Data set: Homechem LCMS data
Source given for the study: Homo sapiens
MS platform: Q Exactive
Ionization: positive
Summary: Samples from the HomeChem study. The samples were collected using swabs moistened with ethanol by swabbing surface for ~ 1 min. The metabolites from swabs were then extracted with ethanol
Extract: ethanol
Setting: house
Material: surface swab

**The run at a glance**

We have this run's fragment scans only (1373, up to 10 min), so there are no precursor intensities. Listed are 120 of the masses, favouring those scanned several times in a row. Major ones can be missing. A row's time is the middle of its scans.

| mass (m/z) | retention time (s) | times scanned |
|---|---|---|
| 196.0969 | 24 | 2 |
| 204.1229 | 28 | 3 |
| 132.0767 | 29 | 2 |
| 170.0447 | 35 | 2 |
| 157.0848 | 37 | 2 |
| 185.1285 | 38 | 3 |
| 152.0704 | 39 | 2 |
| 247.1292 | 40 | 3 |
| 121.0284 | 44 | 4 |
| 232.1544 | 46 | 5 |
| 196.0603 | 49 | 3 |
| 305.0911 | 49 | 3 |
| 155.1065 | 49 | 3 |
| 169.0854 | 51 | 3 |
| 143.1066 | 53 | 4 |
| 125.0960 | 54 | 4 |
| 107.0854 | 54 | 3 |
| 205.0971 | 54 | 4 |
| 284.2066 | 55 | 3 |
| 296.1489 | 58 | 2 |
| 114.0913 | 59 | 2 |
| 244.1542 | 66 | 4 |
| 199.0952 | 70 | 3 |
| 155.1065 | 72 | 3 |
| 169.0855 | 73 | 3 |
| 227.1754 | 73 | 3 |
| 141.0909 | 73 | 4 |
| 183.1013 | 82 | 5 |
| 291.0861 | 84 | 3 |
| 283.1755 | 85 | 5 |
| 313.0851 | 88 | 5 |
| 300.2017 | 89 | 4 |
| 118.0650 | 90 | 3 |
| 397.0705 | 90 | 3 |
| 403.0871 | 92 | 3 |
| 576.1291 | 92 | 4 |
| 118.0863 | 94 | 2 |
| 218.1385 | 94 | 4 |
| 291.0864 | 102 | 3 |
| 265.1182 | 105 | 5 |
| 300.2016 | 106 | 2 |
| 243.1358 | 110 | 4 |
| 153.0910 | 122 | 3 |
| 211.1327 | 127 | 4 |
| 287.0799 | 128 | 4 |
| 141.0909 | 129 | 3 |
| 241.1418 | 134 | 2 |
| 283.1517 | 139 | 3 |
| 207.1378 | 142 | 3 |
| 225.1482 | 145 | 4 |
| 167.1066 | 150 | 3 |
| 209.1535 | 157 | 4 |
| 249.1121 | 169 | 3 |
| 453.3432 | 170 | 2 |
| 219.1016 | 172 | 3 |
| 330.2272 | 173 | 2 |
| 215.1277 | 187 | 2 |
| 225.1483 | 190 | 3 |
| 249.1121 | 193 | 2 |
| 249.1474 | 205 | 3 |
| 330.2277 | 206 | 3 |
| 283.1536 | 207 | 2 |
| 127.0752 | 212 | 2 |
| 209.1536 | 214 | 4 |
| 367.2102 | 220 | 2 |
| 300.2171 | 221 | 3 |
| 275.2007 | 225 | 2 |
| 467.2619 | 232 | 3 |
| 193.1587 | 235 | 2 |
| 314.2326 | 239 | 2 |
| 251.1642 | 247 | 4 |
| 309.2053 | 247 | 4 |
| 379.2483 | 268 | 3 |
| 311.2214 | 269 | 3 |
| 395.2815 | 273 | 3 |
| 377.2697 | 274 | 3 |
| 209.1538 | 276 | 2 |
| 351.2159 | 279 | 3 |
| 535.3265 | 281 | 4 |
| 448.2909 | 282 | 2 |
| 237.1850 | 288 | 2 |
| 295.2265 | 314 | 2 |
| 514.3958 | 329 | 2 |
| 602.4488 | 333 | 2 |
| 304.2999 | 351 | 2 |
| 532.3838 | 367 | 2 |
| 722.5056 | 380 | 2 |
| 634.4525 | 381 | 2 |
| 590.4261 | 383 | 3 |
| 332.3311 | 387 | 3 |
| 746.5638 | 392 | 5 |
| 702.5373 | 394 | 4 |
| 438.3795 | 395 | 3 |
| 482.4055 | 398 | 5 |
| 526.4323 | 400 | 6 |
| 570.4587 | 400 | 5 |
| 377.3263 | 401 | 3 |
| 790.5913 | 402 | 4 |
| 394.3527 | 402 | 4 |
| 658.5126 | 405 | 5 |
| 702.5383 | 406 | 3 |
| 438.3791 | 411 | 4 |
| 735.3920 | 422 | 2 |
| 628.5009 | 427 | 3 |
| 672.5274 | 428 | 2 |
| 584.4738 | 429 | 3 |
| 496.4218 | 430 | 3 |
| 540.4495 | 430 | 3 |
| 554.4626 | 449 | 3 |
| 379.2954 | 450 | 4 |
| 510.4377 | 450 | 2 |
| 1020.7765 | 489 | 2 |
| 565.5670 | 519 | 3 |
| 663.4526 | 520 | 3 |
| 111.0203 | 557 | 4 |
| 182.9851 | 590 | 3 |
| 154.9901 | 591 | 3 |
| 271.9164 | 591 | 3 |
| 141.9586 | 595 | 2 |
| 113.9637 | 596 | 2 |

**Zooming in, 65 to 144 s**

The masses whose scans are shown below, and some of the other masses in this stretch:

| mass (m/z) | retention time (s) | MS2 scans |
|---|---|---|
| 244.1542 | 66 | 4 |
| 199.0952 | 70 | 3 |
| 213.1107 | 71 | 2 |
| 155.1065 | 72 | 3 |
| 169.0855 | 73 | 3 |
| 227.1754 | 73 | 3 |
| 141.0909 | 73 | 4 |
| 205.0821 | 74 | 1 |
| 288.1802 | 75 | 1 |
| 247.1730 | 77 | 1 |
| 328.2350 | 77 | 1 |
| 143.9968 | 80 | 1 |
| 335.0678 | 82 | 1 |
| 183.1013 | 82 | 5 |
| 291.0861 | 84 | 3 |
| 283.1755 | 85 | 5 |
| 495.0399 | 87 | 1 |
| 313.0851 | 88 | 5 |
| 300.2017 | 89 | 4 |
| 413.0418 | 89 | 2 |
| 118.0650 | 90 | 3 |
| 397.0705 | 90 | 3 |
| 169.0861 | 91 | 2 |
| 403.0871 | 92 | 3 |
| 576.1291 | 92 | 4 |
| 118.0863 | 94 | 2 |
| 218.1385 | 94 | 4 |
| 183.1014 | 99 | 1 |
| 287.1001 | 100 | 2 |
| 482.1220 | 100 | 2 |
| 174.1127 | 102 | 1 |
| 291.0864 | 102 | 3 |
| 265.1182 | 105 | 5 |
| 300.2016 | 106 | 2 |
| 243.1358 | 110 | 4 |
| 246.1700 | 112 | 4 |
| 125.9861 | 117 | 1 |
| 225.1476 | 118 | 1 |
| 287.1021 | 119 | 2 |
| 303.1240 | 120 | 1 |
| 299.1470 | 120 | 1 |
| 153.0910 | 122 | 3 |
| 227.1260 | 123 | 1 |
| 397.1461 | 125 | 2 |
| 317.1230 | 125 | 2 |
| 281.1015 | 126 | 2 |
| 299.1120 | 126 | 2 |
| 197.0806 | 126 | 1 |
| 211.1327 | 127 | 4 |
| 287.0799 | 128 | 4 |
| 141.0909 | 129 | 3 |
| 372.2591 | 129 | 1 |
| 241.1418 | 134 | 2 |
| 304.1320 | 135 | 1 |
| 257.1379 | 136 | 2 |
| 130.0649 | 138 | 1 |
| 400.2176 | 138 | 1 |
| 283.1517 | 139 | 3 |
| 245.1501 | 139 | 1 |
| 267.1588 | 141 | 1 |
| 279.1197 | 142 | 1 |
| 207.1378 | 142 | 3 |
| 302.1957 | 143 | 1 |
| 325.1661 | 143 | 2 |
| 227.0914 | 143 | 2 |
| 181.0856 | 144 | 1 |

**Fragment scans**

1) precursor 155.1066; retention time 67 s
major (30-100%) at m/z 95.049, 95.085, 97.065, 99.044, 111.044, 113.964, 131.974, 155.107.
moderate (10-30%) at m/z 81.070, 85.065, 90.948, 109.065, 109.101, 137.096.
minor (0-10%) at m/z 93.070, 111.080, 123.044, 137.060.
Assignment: Ion C9H15O2+, likely [M+H]+ of C9H14O2; structure open. (p = 0.85).
Peak assignments:
- 155.107 C9H15O2+ (precursor)
- 137.096 C9H13O+ loss of H2O
- 111.080 C7H11O+ loss of C2H4O
- 111.044 C6H7O2+ loss of C3H8
- 109.101 C8H13+ loss of CH2O2
- 109.065 C7H9O+ loss of C2H6O
- 99.044 C5H7O2+ loss of C4H8
- 97.065 C6H9O+ loss of C3H6O
- 95.085 C7H11+ loss of C2H4O2
- 95.049 C6H7O+ loss of C3H8O
- 93.070 C7H9+ loss of C2H6O2
- 85.065 C5H9O+ loss of C4H6O
- 81.070 C6H9+ loss of C3H6O2

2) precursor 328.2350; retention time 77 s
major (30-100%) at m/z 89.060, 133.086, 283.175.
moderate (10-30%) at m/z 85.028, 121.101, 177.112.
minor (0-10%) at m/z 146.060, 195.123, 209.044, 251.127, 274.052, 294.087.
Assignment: By mass alone: 121.101 C9H13+, 89.060 C4H9O2+, 85.028 C4H5O2+. Possible markers: 89.060 (polyethylene glycol unit). No confident formula. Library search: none.

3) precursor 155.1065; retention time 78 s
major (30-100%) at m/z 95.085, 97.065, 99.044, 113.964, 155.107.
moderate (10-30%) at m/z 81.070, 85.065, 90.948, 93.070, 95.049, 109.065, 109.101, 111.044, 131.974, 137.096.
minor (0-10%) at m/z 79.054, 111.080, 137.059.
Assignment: Ion C9H15O2+, likely [M+H]+ of C9H14O2; structure open. (p = 0.85).
Peak assignments:
- 155.107 C9H15O2+ (precursor)
- 137.096 C9H13O+ loss of H2O
- 111.080 C7H11O+ loss of C2H4O
- 111.044 C6H7O2+ loss of C3H8
- 109.101 C8H13+ loss of CH2O2
- 109.065 C7H9O+ loss of C2H6O
- 99.044 C5H7O2+ loss of C4H8
- 97.065 C6H9O+ loss of C3H6O
- 95.085 C7H11+ loss of C2H4O2
- 95.049 C6H7O+ loss of C3H8O
- 93.070 C7H9+ loss of C2H6O2
- 85.065 C5H9O+ loss of C4H6O
- 81.070 C6H9+ loss of C3H6O2
- 79.054 C6H7+ loss of C3H8O2

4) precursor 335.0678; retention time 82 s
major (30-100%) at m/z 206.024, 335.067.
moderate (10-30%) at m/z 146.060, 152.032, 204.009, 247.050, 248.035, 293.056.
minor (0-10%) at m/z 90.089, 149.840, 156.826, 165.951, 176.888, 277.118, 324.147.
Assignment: Likely Acetaminophen mercapturate, CC(=O)Nc1ccc(O)c(SCC(NC(C)=O)C(=O)O)c1 (C13H16N2O5S, [M+Na]+). (p = 0.72).
Ranked candidates for C13H16N2O5S [M+Na]+:
- Acetaminophen mercapturate, CC(=O)Nc1ccc(O)c(SCC(NC(C)=O)C(=O)O)c1 (72%)
- something else (28%)
Peak assignments:
- 335.067 C13H16N2NaO5S+ (precursor)
- 293.056 C11H14N2NaO4S+ loss of C2H2O
- 248.035 C10H11NNaO3S+ loss of C3H5NO2
- 247.050 C10H12N2NaO2S+ loss of C3H4O3
- 206.024 C8H9NNaO2S+ loss of C5H7NO3
- 204.009 C8H7NNaO2S+ loss of C5H9NO3
- 152.032 C5H7NNaO3+ loss of C8H9NO2S
- 146.060 C9H8NO+ loss of C4H8NNaO4S

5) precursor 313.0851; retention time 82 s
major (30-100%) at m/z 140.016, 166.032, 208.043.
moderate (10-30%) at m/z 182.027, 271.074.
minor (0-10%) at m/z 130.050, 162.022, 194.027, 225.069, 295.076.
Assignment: Likely Acetaminophen mercapturate, CC(=O)Nc1ccc(O)c(SCC(NC(C)=O)C(=O)O)c1 (C13H16N2O5S, [M+H]+). (p = 0.75). Class: Carboxylic acids and derivatives.
Ranked candidates for C13H16N2O5S [M+H]+:
- Acetaminophen mercapturate, CC(=O)Nc1ccc(O)c(SCC(NC(C)=O)C(=O)O)c1 (75%)
- something else (25%)
Peak assignments:
- 271.074 C11H15N2O4S+ loss of C2H2O
- 225.069 C10H13N2O2S+ loss of C3H4O3
- 208.043 C10H10NO2S+ loss of C3H7NO3
- 194.027 C9H8NO2S+ loss of C4H9NO3
- 182.027 C8H8NO2S+ (*Sc1cc(NC(C)=O)ccc1O)
- 166.032 C8H8NOS+ loss of C5H9NO4
- 162.022 C5H8NO3S+ (*SCC(NC(C)=O)C(=O)O)
- 140.016 C6H6NOS+ loss of C7H11NO4
- 130.050 C5H8NO3+ (*CC(NC(C)=O)C(=O)O)

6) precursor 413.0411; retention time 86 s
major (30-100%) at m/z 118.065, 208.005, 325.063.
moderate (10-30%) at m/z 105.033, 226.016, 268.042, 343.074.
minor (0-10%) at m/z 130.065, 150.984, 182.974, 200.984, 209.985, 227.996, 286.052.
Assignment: Reads as iron adduct ion (FeC18H17N2O6+). (p = 0.65)

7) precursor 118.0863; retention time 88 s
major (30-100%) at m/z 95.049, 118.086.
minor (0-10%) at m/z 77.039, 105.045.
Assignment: Tentative composition C5H12NO2+.

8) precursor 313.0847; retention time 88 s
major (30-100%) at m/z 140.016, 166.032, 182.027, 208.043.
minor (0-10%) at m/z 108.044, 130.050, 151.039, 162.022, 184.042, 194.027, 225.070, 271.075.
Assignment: Likely Acetaminophen mercapturate, CC(=O)Nc1ccc(O)c(SCC(NC(C)=O)C(=O)O)c1 (C13H16N2O5S, [M+H]+). (p = 0.75).
Ranked candidates for C13H16N2O5S [M+H]+:
- Acetaminophen mercapturate, CC(=O)Nc1ccc(O)c(SCC(NC(C)=O)C(=O)O)c1 (75%)
- something else (25%)
Peak assignments:
- 271.075 C11H15N2O4S+ loss of C2H2O
- 225.070 C10H13N2O2S+ loss of C3H4O3
- 208.043 C10H10NO2S+ loss of C3H7NO3
- 194.027 C9H8NO2S+ loss of C4H9NO3
- 184.042 C8H10NO2S+ (*Sc1cc(NC(C)=O)ccc1O)
- 182.027 C8H8NO2S+ (*Sc1cc(NC(C)=O)ccc1O)
- 166.032 C8H8NOS+ loss of C5H9NO4
- 162.022 C5H8NO3S+ (*SCC(NC(C)=O)C(=O)O)
- 151.039 C8H7O3+ loss of C5H10N2O2S
- 140.016 C6H6NOS+ loss of C7H11NO4
- 130.050 C5H8NO3+ (*CC(NC(C)=O)C(=O)O)
- 108.044 C6H6NO+

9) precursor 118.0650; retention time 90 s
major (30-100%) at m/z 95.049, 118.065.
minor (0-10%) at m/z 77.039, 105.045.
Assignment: Tentative composition C8H8N+.

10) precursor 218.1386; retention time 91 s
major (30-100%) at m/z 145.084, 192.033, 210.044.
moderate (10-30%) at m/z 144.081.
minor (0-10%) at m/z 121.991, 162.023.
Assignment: The ion is C10H20NO4+. This scan alone may not settle the call. Some main peaks are unassigned, so the spectrum may be mixed.

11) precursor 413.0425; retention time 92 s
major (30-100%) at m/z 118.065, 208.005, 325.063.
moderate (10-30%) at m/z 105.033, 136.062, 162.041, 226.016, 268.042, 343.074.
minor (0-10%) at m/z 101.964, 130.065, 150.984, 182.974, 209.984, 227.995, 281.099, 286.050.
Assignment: Reads as iron adduct ion (FeC18H17N2O6+). (p = 0.65)

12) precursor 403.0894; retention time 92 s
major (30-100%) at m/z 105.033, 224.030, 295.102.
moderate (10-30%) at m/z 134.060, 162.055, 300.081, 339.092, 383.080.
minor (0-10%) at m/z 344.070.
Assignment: Formula candidates: C12H20N4NaO8S+ 0.12. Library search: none.

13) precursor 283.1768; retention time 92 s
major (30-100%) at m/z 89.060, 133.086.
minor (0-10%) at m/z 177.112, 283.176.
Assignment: By mass alone: 133.086 C6H13O3+, 89.060 C4H9O2+. Possible markers: 133.086 (polyethylene glycol unit), 89.060 (polyethylene glycol unit). No confident formula. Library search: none.

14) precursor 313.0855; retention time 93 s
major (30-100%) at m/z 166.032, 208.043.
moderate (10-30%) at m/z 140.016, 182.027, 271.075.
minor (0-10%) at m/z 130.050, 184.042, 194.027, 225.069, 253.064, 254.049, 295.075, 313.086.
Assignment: Likely Acetaminophen mercapturate, CC(=O)Nc1ccc(O)c(SCC(NC(C)=O)C(=O)O)c1 (C13H16N2O5S, [M+H]+). (p = 0.75). Class: Carboxylic acids and derivatives.
Ranked candidates for C13H16N2O5S [M+H]+:
- Acetaminophen mercapturate, CC(=O)Nc1ccc(O)c(SCC(NC(C)=O)C(=O)O)c1 (75%)
- something else (25%)
Peak assignments:
- 313.086 C13H17N2O5S+ (precursor)
- 295.075 C13H15N2O4S+ loss of H2O
- 271.075 C11H15N2O4S+ loss of C2H2O
- 254.049 C11H12NO4S+ loss of C2H5NO
- 253.064 C11H13N2O3S+ loss of C2H4O2
- 225.069 C10H13N2O2S+ loss of C3H4O3
- 208.043 C10H10NO2S+ loss of C3H7NO3
- 194.027 C9H8NO2S+ loss of C4H9NO3
- 184.042 C8H10NO2S+ (*Sc1cc(NC(C)=O)ccc1O)
- 182.027 C8H8NO2S+ (*Sc1cc(NC(C)=O)ccc1O)
- 166.032 C8H8NOS+ loss of C5H9NO4
- 140.016 C6H6NOS+ loss of C7H11NO4
- 130.050 C5H8NO3+ (*CC(NC(C)=O)C(=O)O)

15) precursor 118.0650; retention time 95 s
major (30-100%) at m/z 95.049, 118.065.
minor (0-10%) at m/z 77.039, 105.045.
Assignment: Tentative composition C8H8N+.

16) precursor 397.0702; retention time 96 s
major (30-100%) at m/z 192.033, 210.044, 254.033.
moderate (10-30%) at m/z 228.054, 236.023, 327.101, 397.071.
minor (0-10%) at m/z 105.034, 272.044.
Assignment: Formula candidates: C16H17N2O8S+ 0.75. Top candidate: [M+H]+ of C16H16N2O8S. If C16H17N2O8S+: fragments: 254.033 C7H12NO7S+, 236.023 C7H10NO6S+, 210.044 C6H12NO5S+, 192.033 C6H10NO4S+, 105.034 C7H5O+. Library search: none.

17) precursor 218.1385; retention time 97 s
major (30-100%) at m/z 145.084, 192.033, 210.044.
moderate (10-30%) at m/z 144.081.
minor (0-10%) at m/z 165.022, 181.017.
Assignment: The ion is C10H20NO4+. This scan alone may not settle the call. Some main peaks are unassigned, so the spectrum may be mixed.

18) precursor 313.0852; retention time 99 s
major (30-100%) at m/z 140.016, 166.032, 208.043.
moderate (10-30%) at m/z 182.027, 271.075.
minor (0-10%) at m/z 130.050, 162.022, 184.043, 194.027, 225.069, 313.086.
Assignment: Likely Acetaminophen mercapturate, CC(=O)Nc1ccc(O)c(SCC(NC(C)=O)C(=O)O)c1 (C13H16N2O5S, [M+H]+). (p = 0.75). Class: Carboxylic acids and derivatives.
Ranked candidates for C13H16N2O5S [M+H]+:
- Acetaminophen mercapturate, CC(=O)Nc1ccc(O)c(SCC(NC(C)=O)C(=O)O)c1 (75%)
- something else (25%)
Peak assignments:
- 313.086 C13H17N2O5S+ (precursor)
- 271.075 C11H15N2O4S+ loss of C2H2O
- 225.069 C10H13N2O2S+ loss of C3H4O3
- 208.043 C10H10NO2S+ loss of C3H7NO3
- 194.027 C9H8NO2S+ loss of C4H9NO3
- 184.043 C8H10NO2S+ (*Sc1cc(NC(C)=O)ccc1O)
- 182.027 C8H8NO2S+ (*Sc1cc(NC(C)=O)ccc1O)
- 166.032 C8H8NOS+ loss of C5H9NO4
- 162.022 C5H8NO3S+ (*SCC(NC(C)=O)C(=O)O)
- 140.016 C6H6NOS+ loss of C7H11NO4
- 130.050 C5H8NO3+ (*CC(NC(C)=O)C(=O)O)

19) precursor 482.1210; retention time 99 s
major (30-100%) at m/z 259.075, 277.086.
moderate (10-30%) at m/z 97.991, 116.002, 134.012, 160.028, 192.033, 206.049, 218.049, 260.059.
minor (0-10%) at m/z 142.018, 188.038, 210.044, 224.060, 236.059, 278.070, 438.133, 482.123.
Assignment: Formula candidates: C21H25NO10P+ 0.84. If C21H25NO10P+: assigned product ions: 438.133 C20H25NO8P+, 277.086 C18H13O3+, 259.075 C18H11O2+. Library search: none.

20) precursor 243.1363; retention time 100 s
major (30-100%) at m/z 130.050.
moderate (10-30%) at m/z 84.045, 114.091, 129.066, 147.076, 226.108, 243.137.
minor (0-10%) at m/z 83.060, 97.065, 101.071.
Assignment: By mass alone: 97.065 C6H9O+. No confident formula. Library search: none.

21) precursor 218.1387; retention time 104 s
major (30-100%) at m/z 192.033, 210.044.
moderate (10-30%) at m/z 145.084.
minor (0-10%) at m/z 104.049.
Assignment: The ion is C10H20NO4+. This scan alone may not settle the call. Some main peaks are unassigned, so the spectrum may be mixed.

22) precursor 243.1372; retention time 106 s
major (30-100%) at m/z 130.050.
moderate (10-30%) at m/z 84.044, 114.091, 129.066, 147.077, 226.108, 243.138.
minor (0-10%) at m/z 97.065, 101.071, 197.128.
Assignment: By mass alone: 97.065 C6H9O+. No confident formula. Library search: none.

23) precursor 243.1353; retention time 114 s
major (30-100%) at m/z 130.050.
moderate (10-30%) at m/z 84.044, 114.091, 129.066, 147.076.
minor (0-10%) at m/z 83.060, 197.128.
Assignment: Ion C11H19N2O4+, likely [M+H]+ of C11H18N2O4; structure open. (p = 0.74). Class: Carboxylic acids and derivatives.
Peak assignments:
- 197.128 C10H17N2O2+ loss of CH2O2
- 147.076 C5H11N2O3+ loss of C6H8O
- 130.050 C5H8NO3+ loss of C6H11NO
- 129.066 C5H9N2O2+ loss of C6H10O2
- 114.091 C6H12NO+ loss of C5H7NO3
- 84.044 C4H6NO+ loss of C7H13NO3
- 83.060 C4H7N2+ loss of C7H12O4

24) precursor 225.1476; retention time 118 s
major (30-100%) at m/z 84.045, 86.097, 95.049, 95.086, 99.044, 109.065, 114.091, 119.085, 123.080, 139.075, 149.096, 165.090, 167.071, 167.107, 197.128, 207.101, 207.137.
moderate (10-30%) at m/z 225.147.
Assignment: Losses from the precursor: H2O to 207.137. By mass alone: 167.107 C10H15O2+, 149.096 C10H13O+, 123.080 C8H11O+, 119.085 C9H11+, 109.065 C7H9O+, 99.044 C5H7O2+, 95.086 C7H11+, 95.049 C6H7O+, 86.097 C5H12N+. Possible markers: 86.097 (leucine or isoleucine immonium). No confident formula. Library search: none.

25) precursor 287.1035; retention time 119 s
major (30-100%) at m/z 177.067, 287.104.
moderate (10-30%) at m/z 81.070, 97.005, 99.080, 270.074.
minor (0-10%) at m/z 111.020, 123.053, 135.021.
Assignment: By mass alone: 99.080 C6H11O+, 81.070 C6H9+. Formula candidates: C13H20O5P+ 0.30. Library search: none.

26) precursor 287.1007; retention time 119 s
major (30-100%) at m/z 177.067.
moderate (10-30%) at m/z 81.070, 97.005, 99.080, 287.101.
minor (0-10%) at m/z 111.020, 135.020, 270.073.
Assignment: Ion C13H16N2NaO4+, likely [M+Na]+ of C13H16N2O4; structure open. (p = 0.73).
Peak assignments:
- 287.101 C13H16N2NaO4+ (precursor)
- 270.073 C13H13NNaO4+ loss of NH3
- 99.080 C6H11O+ loss of C7H5N2NaO3
- 81.070 C6H9+

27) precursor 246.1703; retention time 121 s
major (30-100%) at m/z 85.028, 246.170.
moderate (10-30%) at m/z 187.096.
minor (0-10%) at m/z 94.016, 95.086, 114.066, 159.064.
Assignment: Tentative composition C12H24NO4+. (p = 0.85).
Peak assignments:
- 246.170 C12H24NO4+ (precursor)
- 187.096 C9H15O4+ loss of C3H9N
- 95.086 C7H11+ loss of C5H13NO4
- 85.028 C4H5O2+ loss of C8H19NO2

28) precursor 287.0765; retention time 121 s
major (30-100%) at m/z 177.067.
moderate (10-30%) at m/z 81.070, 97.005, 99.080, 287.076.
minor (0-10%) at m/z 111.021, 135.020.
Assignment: By mass alone: 99.080 C6H11O+, 81.070 C6H9+. No confident formula. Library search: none.

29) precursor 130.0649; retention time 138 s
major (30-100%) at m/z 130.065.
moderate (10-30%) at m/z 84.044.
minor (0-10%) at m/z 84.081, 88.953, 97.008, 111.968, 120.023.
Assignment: Tentative composition C9H8N+.

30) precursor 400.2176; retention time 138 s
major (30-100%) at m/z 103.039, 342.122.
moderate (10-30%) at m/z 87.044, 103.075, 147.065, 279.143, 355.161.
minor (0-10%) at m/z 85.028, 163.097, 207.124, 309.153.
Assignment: Ion C16H34NO10+, likely [M+NH4]+ of C16H30O10; structure open. (p = 0.77).
Ranked candidates for C16H30O10 [M+NH4]+:
- CCOC(=O)COCCOCCOCCOCCOCCOCC(=O)O (in silico) (16%)
- COC(=O)COCCOCCOCCOCCOCCOCC(=O)OC (4%)
- COC(=O)CCOCCOCCOCCOCCOCCOCC(=O)O (4%)
- something else (76%)
Peak assignments:
- 355.161 C14H27O10+ loss of C2H7N
- 309.153 C13H25O8+ loss of C3H9NO2
- 279.143 C12H23O7+ loss of C4H11NO3
- 163.097 C7H15O4+
- 147.065 C6H11O4+
- 103.075 C5H11O2+
- 103.039 C4H7O3+
- 87.044 C4H7O2+
- 85.028 C4H5O2+

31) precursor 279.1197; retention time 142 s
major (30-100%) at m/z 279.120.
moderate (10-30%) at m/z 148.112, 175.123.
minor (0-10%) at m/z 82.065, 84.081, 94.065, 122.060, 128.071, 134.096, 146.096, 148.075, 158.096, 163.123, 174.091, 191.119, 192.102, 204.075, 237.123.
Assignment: By mass alone: 163.123 C10H15N2+, 158.096 C11H12N+, 148.112 C10H14N+, 146.096 C10H12N+, 134.096 C9H12N+, 128.071 C6H10NO2+, 122.060 C7H8NO+, 94.065 C6H8N+, 84.081 C5H10N+, 82.065 C5H8N+. Possible markers: 84.081 (lysine or pipecolate immonium). Formula candidates: C11H23N2O2S2+ 0.12. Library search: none.

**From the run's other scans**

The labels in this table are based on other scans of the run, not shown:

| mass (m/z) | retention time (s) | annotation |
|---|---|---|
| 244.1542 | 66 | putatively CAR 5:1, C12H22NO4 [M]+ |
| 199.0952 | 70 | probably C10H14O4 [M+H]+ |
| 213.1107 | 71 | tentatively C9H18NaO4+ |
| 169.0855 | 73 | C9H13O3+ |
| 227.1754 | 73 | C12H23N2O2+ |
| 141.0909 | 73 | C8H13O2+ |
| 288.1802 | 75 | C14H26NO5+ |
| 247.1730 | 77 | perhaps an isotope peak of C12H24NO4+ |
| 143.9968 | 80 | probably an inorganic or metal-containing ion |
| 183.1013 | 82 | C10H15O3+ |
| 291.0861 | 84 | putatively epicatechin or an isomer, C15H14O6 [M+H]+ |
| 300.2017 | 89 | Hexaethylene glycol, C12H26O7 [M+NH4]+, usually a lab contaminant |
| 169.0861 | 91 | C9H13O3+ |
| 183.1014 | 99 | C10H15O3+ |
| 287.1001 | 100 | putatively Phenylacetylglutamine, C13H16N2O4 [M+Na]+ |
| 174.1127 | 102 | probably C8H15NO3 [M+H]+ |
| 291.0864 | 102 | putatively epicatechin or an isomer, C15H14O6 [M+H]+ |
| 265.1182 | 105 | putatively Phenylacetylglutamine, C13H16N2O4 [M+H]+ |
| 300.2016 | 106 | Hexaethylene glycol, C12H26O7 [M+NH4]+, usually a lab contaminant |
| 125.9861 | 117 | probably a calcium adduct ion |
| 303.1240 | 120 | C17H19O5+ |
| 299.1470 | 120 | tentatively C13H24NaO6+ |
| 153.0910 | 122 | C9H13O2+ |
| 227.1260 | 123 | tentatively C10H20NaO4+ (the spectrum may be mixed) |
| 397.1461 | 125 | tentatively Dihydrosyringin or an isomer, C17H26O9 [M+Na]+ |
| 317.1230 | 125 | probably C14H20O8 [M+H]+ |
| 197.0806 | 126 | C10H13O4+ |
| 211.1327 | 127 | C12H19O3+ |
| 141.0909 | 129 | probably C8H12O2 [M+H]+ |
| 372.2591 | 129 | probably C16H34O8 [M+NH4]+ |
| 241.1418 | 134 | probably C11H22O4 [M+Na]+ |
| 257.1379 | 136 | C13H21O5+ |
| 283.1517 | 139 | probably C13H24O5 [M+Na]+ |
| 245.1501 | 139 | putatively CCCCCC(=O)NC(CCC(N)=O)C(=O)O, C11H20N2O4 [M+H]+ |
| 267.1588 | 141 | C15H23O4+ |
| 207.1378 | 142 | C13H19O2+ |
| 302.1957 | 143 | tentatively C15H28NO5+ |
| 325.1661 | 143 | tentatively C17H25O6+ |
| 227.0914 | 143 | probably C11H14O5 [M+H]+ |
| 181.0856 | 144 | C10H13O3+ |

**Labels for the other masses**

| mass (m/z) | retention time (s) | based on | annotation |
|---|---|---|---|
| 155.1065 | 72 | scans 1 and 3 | probably C9H14O2 [M+H]+ |
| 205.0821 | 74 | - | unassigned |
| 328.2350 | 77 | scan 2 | unassigned |
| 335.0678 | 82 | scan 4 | likely Acetaminophen mercapturate, C13H16N2O5S [M+Na]+ |
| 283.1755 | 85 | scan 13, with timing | probably [M+H]+ of the molecule that gives 300.2017 (Hexaethylene glycol), usually a lab contaminant |
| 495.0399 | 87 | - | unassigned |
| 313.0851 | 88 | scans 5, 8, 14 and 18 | likely Acetaminophen mercapturate, C13H16N2O5S [M+H]+ |
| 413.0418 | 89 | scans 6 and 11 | probably an iron adduct ion |
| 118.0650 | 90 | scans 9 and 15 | tentatively C8H8N+ |
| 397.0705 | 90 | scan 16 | unassigned |
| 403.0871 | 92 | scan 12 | unassigned |
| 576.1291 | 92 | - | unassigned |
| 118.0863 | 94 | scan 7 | tentatively C5H12NO2+ |
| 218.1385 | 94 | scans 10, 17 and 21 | probably C10H20NO4+ (the spectrum may be mixed) |
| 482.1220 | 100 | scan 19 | unassigned |
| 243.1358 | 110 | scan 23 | probably C11H18N2O4 [M+H]+ |
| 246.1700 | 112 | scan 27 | tentatively C12H24NO4+ |
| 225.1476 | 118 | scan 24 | unassigned |
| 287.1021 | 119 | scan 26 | probably C13H16N2O4 [M+Na]+ |
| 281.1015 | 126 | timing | probably [M+H-2H2O]+ of the molecule that gives 317.1230 (C14H20O8) |
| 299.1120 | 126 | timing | probably [M+H-H2O]+ of the molecule that gives 317.1230 (C14H20O8) |
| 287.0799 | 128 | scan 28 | unassigned |
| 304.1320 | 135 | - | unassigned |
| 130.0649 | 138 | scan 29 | tentatively C9H8N+ |
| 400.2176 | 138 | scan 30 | probably C16H30O10 [M+NH4]+ |
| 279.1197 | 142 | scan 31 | unassigned |

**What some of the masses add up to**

- At 89 s, 2 masses probably come from one molecule, Hexaethylene glycol (C12H26O7), usually a lab contaminant: 300.2017 [M+NH4]+ and 283.1755 [M+H]+.
- At 125 s, 3 masses probably come from one molecule, C14H20O8: 317.1230 [M+H]+, 299.1120 [M+H-H2O]+ and 281.1015 [M+H-2H2O]+.